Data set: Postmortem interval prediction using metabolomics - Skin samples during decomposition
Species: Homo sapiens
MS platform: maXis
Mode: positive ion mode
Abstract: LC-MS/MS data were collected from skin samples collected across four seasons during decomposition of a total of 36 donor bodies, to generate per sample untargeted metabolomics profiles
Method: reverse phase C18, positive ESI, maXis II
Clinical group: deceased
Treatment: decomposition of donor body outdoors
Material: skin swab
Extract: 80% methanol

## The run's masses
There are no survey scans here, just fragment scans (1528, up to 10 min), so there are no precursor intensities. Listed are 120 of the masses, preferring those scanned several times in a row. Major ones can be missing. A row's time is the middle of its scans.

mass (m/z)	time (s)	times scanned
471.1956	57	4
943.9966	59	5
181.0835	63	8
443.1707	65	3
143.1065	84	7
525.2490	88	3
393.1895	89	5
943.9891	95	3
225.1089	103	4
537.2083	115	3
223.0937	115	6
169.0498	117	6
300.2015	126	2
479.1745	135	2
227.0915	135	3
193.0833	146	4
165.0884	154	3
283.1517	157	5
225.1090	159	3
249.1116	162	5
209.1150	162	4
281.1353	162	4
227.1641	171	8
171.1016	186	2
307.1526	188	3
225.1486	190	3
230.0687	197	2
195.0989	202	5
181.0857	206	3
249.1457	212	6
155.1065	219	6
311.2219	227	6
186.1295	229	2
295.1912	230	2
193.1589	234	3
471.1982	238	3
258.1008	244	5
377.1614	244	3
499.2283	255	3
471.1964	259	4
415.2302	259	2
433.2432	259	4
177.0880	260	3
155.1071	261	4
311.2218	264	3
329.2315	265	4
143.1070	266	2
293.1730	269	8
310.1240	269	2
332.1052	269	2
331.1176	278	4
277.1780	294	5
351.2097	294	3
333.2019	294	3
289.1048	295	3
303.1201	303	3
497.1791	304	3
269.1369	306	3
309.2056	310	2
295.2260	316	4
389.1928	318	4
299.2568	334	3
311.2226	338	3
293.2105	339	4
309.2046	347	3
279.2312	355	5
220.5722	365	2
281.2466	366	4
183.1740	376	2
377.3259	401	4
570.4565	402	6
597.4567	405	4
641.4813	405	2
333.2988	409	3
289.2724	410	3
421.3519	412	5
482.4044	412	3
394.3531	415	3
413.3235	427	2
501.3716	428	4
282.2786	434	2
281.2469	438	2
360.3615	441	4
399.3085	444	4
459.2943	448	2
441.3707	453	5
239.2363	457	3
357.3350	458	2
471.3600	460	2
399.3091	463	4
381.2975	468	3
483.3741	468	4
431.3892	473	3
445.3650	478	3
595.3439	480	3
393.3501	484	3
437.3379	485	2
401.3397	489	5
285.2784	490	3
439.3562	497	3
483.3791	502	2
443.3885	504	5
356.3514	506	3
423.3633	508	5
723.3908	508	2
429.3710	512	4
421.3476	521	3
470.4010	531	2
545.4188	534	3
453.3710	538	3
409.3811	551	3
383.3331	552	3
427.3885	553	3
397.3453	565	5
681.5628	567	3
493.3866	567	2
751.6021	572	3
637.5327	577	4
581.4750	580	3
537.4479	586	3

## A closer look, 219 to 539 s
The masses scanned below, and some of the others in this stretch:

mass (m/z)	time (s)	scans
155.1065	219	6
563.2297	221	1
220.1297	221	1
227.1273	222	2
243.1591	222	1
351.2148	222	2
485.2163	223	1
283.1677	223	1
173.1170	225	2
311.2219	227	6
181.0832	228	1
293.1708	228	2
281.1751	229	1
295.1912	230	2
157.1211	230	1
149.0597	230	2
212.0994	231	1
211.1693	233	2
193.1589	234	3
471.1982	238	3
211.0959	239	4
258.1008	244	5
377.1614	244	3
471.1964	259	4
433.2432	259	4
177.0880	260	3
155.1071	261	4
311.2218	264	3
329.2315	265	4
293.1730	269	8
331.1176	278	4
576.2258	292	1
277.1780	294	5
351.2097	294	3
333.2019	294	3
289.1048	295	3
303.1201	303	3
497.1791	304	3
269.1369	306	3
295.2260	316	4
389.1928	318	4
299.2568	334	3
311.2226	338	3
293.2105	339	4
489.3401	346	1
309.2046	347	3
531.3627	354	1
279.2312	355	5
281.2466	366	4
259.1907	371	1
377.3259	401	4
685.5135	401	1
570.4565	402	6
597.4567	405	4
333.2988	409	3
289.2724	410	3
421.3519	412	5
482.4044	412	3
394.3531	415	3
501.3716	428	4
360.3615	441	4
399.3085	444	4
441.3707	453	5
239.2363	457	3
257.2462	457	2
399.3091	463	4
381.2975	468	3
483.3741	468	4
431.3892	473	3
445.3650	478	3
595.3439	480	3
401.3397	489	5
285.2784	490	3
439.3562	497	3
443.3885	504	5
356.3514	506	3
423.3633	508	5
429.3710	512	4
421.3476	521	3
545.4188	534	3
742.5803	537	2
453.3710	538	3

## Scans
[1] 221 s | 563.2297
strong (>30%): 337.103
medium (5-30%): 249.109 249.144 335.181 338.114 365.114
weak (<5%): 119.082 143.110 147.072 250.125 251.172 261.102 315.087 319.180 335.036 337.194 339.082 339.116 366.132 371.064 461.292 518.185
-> Level 4: C32H32F2N2O5 | [M+H]+.

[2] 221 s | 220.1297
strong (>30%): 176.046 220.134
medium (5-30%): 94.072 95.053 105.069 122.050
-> Ion formula probably C11H19NNaO2+. Another ion of the same compound would help confirm this.

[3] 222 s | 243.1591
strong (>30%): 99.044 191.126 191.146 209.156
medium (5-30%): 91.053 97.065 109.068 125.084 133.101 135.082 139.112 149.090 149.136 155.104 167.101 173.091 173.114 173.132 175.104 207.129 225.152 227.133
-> Ion formula probably C13H23O4+. This scan alone may not settle the call. Some main peaks are unassigned, so the spectrum may be mixed.

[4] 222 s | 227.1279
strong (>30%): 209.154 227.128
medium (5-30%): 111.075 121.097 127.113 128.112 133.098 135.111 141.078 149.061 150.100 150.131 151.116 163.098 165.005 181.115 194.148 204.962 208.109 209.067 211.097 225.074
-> The ion is C12H19O4+. This scan alone may not settle the call. Some main peaks are unassigned, so the spectrum may be mixed.

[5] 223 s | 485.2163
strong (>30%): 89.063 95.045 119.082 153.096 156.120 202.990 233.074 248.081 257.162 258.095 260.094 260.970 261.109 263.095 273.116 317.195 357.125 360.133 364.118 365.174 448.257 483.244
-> Ion formula probably C25H34NaO8+. Another ion of the same compound would help confirm this.

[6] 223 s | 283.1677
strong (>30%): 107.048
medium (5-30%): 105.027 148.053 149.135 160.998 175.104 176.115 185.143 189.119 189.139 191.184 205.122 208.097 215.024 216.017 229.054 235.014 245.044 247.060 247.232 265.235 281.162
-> The ion is C19H23O2+. This scan alone may not settle the call. Some main peaks are unassigned, so the spectrum may be mixed.

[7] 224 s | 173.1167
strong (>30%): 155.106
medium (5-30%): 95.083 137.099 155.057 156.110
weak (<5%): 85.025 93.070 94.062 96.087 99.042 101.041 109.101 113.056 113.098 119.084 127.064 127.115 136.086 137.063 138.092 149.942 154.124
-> Likely formula C9H16O3 ([M+H]+, ion C9H17O3+). This scan alone may not settle the call. Confidence 0.93.
Fragment ions:
155.106 C9H15O2+ loss of H2O
Possible structures for C9H16O3 [M+H]+ (probability):
Hexacyclonate, O=C(O)CC1(CO)CCCCC1: 0.22
6-(2-hydroxybutyl)oxan-2-one, CCC(O)CC1CCCC(=O)O1: 0.08
FA 9:1+1O, O=CCCCCCCCC(=O)O: 0.07
8-oxo-nonanoic acid, CC(=O)CCCCCCC(=O)O: 0.06
something else: 0.57

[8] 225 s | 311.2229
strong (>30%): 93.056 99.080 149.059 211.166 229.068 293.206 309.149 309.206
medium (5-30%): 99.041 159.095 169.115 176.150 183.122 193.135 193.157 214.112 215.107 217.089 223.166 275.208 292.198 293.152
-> Ion formula probably C18H31O4+. This scan alone may not settle the call. Some main peaks are unassigned, so the spectrum may be mixed.

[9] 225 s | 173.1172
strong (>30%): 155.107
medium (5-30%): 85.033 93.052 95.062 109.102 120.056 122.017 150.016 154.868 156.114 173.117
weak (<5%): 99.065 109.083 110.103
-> Likely formula C9H16O3 ([M+H]+, ion C9H17O3+). This scan alone may not settle the call. Confidence 0.90.
Fragment ions:
173.117 precursor
155.107 C9H15O2+ loss of H2O
109.102 C8H13+ loss of CH2O2 + H2O

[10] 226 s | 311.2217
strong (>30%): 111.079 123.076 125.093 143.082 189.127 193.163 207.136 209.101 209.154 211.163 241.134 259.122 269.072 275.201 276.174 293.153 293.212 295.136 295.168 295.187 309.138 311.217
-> Mass differences fit H2O to 293.212, 2 H2O to 275.201.

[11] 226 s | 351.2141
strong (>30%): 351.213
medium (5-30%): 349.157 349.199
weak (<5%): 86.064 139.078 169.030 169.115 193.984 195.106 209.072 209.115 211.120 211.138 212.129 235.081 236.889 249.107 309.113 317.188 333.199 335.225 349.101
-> Ion formula probably C20H31O5+. This scan alone may not settle the call.

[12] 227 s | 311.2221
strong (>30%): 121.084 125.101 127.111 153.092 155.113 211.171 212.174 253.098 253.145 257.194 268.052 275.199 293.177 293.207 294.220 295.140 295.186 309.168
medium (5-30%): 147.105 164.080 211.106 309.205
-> Ion formula probably C18H31O4+. This scan alone may not settle the call. Some main peaks are unassigned, so the spectrum may be mixed.

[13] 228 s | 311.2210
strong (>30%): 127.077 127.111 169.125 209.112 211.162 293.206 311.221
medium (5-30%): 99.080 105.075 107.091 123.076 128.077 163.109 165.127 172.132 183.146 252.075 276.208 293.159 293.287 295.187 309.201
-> Ion formula probably C18H31O4+. This scan alone may not settle the call. Some main peaks are unassigned, so the spectrum may be mixed.

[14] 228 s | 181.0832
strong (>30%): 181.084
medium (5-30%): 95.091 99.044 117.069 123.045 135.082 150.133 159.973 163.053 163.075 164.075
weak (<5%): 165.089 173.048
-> The ion is C10H13O3+. This scan alone may not settle the call.

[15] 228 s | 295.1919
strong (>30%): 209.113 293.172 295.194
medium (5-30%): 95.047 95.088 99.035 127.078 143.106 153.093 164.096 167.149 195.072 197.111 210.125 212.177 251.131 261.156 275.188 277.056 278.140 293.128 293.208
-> Ion formula probably C17H27O4+. This scan alone may not settle the call. Some main peaks are unassigned, so the spectrum may be mixed.

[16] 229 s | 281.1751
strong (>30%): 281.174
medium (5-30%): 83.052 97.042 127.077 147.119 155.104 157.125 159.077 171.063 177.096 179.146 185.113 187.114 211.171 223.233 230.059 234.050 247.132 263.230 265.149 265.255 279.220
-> Ion formula probably C16H25O4+. This scan alone may not settle the call. Some main peaks are unassigned, so the spectrum may be mixed.

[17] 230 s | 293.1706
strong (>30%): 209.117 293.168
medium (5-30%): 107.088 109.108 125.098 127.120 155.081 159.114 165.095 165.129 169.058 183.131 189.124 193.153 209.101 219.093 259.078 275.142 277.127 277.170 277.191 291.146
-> Fragments with one fitting formula: 165.129 C11H17O+.

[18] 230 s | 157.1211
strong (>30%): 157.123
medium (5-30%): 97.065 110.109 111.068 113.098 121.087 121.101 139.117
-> Likely formula C9H16O2 ([M+H]+, ion C9H17O2+).

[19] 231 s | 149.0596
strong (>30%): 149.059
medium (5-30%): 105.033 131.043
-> Likely formula C9H8O2 ([M+H]+, ion C9H9O2+). This scan alone may not settle the call. Confidence 0.91.
Fragment ions:
149.059 precursor
105.033 C7H5O+ loss of C2H4O
Possible structures for C9H8O2 [M+H]+ (probability):
Cinnamic acid, O=C(O)C=Cc1ccccc1: 0.44
Vinyl benzoate, C=COC(=O)c1ccccc1: 0.13
something else: 0.43

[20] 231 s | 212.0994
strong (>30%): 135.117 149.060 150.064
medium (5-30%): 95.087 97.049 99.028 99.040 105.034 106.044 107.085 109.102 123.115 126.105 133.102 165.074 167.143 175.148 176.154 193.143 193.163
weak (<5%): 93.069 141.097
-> Likely formula C11H14O4 ([M+H]+, ion C11H15O4+). What was isolated is the M+1 isotope of that ion. Confidence 0.72.

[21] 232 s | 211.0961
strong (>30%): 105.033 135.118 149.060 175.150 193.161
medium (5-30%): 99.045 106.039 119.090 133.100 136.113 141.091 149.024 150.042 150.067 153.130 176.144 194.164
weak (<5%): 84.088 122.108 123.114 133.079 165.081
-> Likely formula C11H14O4 ([M+H]+, ion C11H15O4+). Confidence 0.79.
Fragment ions:
149.060 C9H9O2+ loss of C2H6O2
149.024 C8H5O3+
141.091 C8H13O2+ loss of C3H2O2
133.100 C10H13+ loss of CH2O4
105.033 C7H5O+
99.045 C5H7O2+
Possible structures for C11H14O4 [M+H]+ (probability):
2-(2-Hydroxyethoxy)ethyl benzoate, O=C(OCCOCCO)c1ccccc1: 0.30
something else: 0.70

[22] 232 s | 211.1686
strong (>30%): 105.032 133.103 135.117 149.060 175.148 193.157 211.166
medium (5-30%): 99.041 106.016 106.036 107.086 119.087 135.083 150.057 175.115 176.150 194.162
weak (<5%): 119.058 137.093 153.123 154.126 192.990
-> Ion formula probably C13H23O2+. Confidence 0.79.
Fragment ions:
193.157 C13H21O+ loss of H2O
175.148 C13H19+ loss of 2 H2O
135.117 C10H15+ loss of C3H8O2
133.103 C10H13+
107.086 C8H11+
Possible structures for C13H22O2 [M+H]+ (probability):
4-(4-hydroxy-2,6,6-trimethylcyclohexen-1-yl)butan-2-one, CC(=O)CCC1=C(C)CC(O)CC1(C)C: 0.04
4,7,7-trimethyl-3-prop-2-enyl-6-oxabicyclo[3.2.1]octan-3-ol, C=CCC1(O)CC2CC(OC2(C)C)C1C: 0.04
Octahydro-2,5,5,8a-tetramethyl-7H-1-benzopyran-7-one, CC1CCC2C(C)(C)CC(=O)CC2(C)O1: 0.04
something else: 0.88

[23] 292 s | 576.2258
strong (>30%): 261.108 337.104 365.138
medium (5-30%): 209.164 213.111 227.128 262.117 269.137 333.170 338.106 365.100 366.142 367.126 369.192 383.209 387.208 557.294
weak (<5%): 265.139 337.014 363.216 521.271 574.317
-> Ion formula probably C31H36NaO9+. What was isolated is the M+1 isotope of that ion. Confidence 0.52.

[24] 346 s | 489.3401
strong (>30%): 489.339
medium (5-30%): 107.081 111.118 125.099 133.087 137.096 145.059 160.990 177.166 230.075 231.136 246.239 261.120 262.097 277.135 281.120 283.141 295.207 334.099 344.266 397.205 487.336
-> Fragments with one fitting formula: 145.059 C5H9N2O3+, 111.118 C8H15+.

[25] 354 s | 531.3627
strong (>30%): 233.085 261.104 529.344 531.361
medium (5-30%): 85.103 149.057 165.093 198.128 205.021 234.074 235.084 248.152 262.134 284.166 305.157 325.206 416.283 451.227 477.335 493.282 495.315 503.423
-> Mass differences fit 3 H2O to 477.335.

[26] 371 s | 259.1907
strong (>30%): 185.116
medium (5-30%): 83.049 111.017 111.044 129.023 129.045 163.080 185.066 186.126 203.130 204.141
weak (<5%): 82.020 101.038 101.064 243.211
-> Likely formula C14H26O4 ([M+H]+, ion C14H27O4+). Confidence 0.94. Class: Fatty Acyls.
Fragment ions:
185.116 C10H17O3+ loss of C4H10O
111.044 C6H7O2+
83.049 C5H7O+
Possible structures for C14H26O4 [M+H]+ (probability):
dibutyladipate, CCCCOC(=O)CCCCC(=O)OCCCC: 0.25
Diisobutyl adipate, CC(C)COC(=O)CCCCC(=O)OCC(C)C: 0.16
something else: 0.59

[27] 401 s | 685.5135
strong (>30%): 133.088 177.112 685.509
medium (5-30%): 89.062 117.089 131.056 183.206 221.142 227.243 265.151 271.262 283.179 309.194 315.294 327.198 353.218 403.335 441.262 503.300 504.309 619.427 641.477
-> Likely formula C35H72O12 ([M+H]+, ion C35H73O12+). This scan alone may not settle the call. Confidence 0.82.
Fragment ions:
685.509 precursor
641.477 C33H69O11+ loss of C2H4O
353.218 C16H33O8+
309.194 C14H29O7+
271.262 C17H35O2+
177.112 C8H17O4+
133.088 C6H13O3+
Possible structures for C35H72O12 [M+H]+ (probability):
CCCCCCCCCCCCCOCCOCCOCCOCCOCCOCCOCCOCCOCCOCCOCCO: 0.30
CC(C)CCCCCCCCCCOCCOCCOCCOCCOCCOCCOCCOCCOCCOCCOCCO: 0.03
something else: 0.67

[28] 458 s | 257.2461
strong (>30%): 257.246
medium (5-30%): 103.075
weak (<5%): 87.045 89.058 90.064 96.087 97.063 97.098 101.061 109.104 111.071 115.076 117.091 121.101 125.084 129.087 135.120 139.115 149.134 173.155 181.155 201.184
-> The ion is C16H33O2+. Confidence 0.99. Class: Fatty Acyls.
Fragment ions:
257.246 precursor
201.184 C12H25O2+ loss of C4H8
173.155 C10H21O2+ loss of C6H12
121.101 C9H13+
117.091 C6H13O2+
115.076 C6H11O2+
103.075 C5H11O2+
101.061 C5H9O2+
97.063 C6H9O+
87.045 C4H7O2+
Possible structures for C16H32O2 [M+H]+ (probability):
Methyl pentadecanoate, CCCCCCCCCCCCCCC(=O)OC: 0.46
something else: 0.54

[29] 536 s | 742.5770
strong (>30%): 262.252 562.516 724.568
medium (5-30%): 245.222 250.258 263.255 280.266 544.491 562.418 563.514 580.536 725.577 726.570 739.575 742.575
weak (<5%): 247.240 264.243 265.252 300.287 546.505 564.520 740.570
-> Likely formula C42H79NO9 ([M+H]+, ion C42H80NO9+). Confidence 0.93. Class: Sphingolipids.
Fragment ions:
724.568 C42H78NO8+ loss of H2O
580.536 C36H70NO4+
563.514 C40H67O+
562.516 C36H68NO3+
544.491 C32H66NO5+
300.287 C18H38NO2+
280.266 C18H34NO+
265.252 C18H33O+
262.252 C18H32N+
247.240 C18H31+

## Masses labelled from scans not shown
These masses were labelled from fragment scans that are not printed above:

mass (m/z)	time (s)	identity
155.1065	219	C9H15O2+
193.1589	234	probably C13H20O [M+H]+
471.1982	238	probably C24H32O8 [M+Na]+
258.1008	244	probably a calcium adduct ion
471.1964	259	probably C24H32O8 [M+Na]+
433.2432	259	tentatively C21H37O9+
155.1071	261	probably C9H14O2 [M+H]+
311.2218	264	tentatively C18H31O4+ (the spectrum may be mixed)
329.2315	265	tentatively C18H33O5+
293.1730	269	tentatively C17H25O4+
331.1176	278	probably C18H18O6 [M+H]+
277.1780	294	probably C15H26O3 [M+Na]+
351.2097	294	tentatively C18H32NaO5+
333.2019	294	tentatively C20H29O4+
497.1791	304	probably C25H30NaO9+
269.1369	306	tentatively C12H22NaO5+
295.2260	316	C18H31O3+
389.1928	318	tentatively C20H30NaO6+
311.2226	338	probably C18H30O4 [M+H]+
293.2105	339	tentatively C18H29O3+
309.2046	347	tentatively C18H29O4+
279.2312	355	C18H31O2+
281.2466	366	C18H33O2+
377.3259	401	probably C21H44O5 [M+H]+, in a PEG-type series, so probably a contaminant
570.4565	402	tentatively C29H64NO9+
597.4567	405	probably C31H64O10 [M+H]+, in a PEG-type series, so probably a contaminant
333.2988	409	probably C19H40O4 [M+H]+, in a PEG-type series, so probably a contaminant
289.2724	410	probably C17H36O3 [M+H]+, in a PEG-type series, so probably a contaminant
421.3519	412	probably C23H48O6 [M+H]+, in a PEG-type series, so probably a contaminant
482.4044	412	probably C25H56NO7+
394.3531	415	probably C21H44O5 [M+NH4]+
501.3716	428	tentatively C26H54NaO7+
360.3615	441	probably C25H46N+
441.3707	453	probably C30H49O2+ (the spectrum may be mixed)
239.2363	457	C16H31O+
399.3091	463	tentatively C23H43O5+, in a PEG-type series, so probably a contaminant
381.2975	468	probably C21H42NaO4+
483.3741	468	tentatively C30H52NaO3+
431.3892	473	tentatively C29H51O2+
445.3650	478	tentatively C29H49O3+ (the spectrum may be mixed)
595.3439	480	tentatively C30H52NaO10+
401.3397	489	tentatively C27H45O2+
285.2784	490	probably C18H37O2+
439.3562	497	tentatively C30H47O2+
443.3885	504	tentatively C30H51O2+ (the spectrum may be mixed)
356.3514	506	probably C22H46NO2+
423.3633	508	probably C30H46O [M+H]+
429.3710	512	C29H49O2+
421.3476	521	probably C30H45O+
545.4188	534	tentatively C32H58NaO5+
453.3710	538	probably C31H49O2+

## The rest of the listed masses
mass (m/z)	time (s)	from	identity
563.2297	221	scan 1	probably C32H32F2N2O5 [M+H]+
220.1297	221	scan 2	tentatively C11H19NNaO2+
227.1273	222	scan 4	probably C12H19O4+ (the spectrum may be mixed)
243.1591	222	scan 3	tentatively C13H23O4+ (the spectrum may be mixed)
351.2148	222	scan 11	tentatively C20H31O5+
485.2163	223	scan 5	tentatively C25H34NaO8+
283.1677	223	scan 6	probably C19H23O2+ (the spectrum may be mixed)
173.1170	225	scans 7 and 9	probably C9H16O3 [M+H]+
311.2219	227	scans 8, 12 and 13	tentatively C18H31O4+ (the spectrum may be mixed)
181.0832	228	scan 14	probably C10H13O3+
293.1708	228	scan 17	not assigned
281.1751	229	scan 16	tentatively C16H25O4+ (the spectrum may be mixed)
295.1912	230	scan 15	tentatively C17H27O4+ (the spectrum may be mixed)
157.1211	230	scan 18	probably C9H16O2 [M+H]+
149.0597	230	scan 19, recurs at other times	probably C9H8O2 [M+H]+ (perhaps background, or a peak's tail)
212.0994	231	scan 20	perhaps an isotope peak of C11H15O4+
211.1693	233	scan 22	tentatively C13H23O2+
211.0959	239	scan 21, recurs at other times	probably C11H14O4 [M+H]+ (perhaps background, or a peak's tail)
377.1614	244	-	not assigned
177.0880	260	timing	probably [M+Na]+ of the molecule that gives 155.1071 (C9H14O2)
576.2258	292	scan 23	perhaps an isotope peak of C31H36NaO9+
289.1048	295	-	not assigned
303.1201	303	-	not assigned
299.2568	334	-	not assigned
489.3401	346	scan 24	not assigned
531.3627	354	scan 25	not assigned
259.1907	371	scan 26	probably C14H26O4 [M+H]+
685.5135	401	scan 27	probably C35H72O12 [M+H]+
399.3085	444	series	probably an ethoxylated polymer, one of a series 44.026 Da apart in neutral mass
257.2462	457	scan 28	C16H33O2+
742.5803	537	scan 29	probably C42H79NO9 [M+H]+

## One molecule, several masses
- At 261 s, 2 masses probably come from one molecule, C9H14O2: 155.1071 [M+H]+ and 177.0880 [M+Na]+.